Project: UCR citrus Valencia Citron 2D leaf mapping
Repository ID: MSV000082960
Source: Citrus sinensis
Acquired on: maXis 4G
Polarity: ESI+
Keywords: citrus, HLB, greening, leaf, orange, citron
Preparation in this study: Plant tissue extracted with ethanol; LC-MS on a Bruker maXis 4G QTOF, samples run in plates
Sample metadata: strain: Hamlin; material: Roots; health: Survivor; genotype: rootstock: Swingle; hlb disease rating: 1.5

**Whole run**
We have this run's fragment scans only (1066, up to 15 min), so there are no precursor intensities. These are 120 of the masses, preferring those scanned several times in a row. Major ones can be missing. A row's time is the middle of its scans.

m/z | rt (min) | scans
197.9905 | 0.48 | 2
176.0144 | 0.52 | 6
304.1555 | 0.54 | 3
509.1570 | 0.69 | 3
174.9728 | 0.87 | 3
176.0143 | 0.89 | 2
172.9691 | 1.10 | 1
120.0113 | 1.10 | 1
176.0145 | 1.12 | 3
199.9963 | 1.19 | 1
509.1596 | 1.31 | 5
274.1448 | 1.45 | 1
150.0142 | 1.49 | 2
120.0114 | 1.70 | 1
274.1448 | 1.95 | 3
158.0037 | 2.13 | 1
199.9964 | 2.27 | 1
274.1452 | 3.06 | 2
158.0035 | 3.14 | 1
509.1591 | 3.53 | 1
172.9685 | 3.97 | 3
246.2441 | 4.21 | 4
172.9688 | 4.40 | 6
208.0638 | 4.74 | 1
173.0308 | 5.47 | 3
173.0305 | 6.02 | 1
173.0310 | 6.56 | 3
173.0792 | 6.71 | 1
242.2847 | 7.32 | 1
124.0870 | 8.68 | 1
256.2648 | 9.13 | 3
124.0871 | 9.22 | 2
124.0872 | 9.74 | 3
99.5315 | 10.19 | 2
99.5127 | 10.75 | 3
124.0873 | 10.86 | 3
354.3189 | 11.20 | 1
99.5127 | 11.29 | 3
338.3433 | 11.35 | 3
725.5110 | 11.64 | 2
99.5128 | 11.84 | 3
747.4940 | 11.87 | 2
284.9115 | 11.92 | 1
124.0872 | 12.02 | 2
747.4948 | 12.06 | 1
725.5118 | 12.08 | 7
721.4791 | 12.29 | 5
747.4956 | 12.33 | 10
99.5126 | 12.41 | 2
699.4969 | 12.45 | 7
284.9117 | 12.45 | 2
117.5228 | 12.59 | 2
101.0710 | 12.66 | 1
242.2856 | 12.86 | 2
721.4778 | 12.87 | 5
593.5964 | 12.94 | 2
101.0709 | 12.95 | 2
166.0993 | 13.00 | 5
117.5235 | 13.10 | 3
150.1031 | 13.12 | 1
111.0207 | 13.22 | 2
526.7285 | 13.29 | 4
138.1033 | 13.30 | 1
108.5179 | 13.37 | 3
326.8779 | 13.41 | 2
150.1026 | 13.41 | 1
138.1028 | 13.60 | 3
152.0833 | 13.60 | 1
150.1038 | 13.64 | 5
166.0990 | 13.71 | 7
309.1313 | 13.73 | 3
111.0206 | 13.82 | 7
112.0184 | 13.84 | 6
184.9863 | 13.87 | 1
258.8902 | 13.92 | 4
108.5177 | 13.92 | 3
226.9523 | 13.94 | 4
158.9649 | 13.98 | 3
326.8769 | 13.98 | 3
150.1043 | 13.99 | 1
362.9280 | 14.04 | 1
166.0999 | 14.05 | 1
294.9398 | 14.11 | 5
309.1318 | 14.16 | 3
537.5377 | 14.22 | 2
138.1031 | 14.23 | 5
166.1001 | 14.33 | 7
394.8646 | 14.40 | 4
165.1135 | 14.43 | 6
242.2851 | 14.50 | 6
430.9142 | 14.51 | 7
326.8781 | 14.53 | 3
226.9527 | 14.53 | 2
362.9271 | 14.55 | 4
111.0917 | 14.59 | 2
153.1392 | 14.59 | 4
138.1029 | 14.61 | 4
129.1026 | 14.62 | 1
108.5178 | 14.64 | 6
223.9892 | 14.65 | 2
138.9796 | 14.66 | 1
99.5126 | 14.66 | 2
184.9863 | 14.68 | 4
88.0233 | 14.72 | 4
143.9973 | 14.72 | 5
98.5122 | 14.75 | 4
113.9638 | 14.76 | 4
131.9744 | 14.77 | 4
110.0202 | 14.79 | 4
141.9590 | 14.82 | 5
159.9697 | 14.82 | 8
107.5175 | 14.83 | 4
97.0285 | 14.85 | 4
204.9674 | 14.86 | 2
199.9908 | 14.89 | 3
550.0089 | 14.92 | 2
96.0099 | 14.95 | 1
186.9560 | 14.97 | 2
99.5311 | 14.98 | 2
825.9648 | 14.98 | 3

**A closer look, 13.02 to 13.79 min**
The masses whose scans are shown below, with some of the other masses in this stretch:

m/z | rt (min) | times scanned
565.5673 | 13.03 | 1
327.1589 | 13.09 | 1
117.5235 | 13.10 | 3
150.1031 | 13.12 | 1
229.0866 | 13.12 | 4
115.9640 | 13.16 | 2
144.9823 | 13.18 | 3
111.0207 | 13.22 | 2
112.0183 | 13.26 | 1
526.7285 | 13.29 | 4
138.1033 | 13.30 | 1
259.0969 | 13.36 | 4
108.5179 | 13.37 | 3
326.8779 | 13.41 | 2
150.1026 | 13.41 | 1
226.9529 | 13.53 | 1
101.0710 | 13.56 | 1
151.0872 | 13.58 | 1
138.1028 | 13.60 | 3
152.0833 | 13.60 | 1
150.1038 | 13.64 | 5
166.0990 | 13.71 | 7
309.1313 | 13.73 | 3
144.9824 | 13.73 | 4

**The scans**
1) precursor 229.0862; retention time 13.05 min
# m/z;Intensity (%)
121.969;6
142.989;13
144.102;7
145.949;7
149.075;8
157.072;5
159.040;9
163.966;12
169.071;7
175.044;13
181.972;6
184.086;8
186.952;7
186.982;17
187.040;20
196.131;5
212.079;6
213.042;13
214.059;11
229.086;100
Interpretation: Composition C14H13O3+; not identified further. A better scan would help confirm this.

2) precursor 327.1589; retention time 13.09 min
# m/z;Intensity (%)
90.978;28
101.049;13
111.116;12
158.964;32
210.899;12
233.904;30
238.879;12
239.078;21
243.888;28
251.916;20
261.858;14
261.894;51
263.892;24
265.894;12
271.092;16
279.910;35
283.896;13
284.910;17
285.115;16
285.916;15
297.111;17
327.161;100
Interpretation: Ion formula probably C20H23O4+. A better scan would help confirm this. Much of the strong signal is not assigned to this ion.

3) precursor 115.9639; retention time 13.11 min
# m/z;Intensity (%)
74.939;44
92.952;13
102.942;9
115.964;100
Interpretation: Likely inorganic or metal-containing ion. (p = 0.80)

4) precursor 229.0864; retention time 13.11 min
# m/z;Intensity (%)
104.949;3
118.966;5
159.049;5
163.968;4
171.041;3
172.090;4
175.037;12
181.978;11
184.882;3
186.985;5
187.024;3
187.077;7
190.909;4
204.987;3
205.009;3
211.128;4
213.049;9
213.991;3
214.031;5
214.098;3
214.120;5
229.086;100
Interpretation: Composition C14H13O3+; not identified further. A better scan would help confirm this.

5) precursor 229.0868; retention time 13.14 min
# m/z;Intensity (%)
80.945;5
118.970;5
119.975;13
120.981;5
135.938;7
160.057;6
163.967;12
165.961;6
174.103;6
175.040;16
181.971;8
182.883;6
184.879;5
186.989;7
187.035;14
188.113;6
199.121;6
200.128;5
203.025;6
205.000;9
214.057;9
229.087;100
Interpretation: Composition C14H13O3+; not identified further. A better scan would help confirm this.

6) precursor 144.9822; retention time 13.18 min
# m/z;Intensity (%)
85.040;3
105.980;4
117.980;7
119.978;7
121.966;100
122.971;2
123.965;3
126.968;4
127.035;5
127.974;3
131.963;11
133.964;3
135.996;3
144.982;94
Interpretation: Likely inorganic or metal-containing ion. (p = 0.80)

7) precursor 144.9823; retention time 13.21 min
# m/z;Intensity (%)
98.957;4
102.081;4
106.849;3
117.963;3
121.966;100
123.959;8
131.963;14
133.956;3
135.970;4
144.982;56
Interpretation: Likely inorganic or metal-containing ion. (p = 0.80)

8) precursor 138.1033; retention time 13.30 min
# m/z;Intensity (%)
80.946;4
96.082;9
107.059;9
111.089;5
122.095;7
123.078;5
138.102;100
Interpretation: Ion formula probably C7H12N3+.

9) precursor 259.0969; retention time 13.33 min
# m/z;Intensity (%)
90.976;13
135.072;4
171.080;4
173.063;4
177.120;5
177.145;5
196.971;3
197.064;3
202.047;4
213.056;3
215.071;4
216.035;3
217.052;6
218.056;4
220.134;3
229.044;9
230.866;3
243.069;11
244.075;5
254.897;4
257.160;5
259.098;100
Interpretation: Composition C15H15O4+; not identified further.

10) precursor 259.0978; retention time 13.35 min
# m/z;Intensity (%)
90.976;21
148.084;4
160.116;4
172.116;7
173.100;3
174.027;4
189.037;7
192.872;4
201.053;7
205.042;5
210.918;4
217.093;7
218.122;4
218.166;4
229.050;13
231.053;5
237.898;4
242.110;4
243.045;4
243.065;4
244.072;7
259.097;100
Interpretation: Ion formula probably C15H15O4+. A better scan would help confirm this.

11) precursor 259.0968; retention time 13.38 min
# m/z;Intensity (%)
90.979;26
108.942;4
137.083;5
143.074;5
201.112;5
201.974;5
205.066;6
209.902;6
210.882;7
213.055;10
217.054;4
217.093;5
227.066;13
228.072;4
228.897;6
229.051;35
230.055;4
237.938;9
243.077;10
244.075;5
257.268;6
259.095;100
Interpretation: C15H15O4+; most likely C15H14O4 as [M+H]+. No structure assigned.

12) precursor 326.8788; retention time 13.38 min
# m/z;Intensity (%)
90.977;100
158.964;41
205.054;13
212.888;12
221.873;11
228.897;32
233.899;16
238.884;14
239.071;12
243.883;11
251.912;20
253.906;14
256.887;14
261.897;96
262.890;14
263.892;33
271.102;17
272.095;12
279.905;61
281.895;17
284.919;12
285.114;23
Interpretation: Likely inorganic or metal-containing ion. A better scan would help confirm this. (p = 0.58)

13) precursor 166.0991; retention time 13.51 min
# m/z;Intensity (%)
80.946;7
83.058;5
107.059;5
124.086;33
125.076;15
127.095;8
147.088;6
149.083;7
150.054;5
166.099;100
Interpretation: Ion formula probably C8H12N3O+. A better scan would help confirm this.

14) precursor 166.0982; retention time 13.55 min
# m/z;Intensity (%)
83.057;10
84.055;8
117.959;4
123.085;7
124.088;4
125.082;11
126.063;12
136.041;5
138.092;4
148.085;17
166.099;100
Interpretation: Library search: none. No confident formula. Losses from the precursor: C2H2O to 124.088.

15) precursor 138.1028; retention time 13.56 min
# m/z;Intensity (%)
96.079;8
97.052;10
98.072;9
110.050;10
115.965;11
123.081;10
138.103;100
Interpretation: Composition C7H12N3+; not identified further. A better scan would help confirm this.

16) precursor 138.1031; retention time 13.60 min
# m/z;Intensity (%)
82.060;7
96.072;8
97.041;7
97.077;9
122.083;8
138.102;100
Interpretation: Ion formula probably C7H12N3+.

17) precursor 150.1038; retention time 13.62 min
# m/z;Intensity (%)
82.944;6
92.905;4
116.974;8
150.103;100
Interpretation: Ion formula probably C8H12N3+. A better scan would help confirm this.

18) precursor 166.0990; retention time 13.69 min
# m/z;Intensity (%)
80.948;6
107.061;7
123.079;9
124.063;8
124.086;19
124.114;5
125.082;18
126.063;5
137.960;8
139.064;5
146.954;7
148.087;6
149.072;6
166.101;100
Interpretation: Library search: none. Candidate ion formulas, none certain: C8H12N3O+ 0.70. The first would be C8H11N3O as [M+H]+. Assuming C8H12N3O+: assigned product ions: 149.072 C8H9N2O+, 148.087 C8H10N3+, 124.086 C6H10N3+, 107.061 C6H7N2+. Losses from the precursor: NH3 to 149.072.

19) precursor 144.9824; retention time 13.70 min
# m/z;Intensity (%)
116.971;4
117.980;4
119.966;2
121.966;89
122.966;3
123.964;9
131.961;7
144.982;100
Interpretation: Likely inorganic or metal-containing ion. (p = 0.80)

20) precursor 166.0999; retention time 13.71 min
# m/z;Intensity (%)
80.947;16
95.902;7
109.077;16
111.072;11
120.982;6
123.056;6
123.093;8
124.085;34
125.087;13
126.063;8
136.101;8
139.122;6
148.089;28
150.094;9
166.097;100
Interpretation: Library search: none. No confident formula. Losses from the precursor: H2O to 148.089, HNCO to 123.093.

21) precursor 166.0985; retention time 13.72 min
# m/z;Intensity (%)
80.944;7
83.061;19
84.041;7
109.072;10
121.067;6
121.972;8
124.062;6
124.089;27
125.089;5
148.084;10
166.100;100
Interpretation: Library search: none. No confident formula. Losses from the precursor: C2H2O to 124.089.

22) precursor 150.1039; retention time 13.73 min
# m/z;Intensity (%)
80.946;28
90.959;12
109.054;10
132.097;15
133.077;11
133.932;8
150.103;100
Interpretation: Composition C8H12N3+; not identified further. A better scan would help confirm this.

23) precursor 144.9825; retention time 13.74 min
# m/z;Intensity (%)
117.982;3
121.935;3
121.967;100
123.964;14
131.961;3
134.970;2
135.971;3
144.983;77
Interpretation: Likely inorganic or metal-containing ion. (p = 0.80)

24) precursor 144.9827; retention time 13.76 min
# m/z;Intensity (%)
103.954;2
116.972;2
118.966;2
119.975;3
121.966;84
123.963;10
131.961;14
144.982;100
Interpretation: Likely inorganic or metal-containing ion. (p = 0.80)

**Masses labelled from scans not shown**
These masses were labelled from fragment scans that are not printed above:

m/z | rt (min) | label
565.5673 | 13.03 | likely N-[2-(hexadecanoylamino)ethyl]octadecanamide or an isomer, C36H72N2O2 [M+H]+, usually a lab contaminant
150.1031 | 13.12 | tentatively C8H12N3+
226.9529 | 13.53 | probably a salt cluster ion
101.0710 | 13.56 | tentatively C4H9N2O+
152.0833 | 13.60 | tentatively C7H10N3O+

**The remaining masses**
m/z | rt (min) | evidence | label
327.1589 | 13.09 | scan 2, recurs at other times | tentatively C20H23O4+ (the spectrum may be mixed) (perhaps background, or a peak's tail)
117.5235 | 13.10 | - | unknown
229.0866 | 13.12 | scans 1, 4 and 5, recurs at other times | probably C14H13O3+ (perhaps background, or a peak's tail)
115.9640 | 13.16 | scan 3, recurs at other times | probably an inorganic or metal-containing ion (perhaps background, or a peak's tail)
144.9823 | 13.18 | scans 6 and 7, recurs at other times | probably an inorganic or metal-containing ion (perhaps background, or a peak's tail)
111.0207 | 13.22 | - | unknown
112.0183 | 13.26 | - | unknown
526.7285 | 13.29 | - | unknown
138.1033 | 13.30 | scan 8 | tentatively C7H12N3+
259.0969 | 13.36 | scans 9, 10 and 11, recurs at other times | probably C15H14O4 [M+H]+ (perhaps background, or a peak's tail)
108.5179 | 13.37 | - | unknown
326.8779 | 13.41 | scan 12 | probably an inorganic or metal-containing ion
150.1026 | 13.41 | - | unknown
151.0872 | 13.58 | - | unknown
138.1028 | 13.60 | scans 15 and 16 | probably C7H12N3+
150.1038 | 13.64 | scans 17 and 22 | tentatively C8H12N3+
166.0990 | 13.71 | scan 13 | tentatively C8H12N3O+
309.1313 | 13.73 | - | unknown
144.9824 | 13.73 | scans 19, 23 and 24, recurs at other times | probably an inorganic or metal-containing ion (perhaps background, or a peak's tail)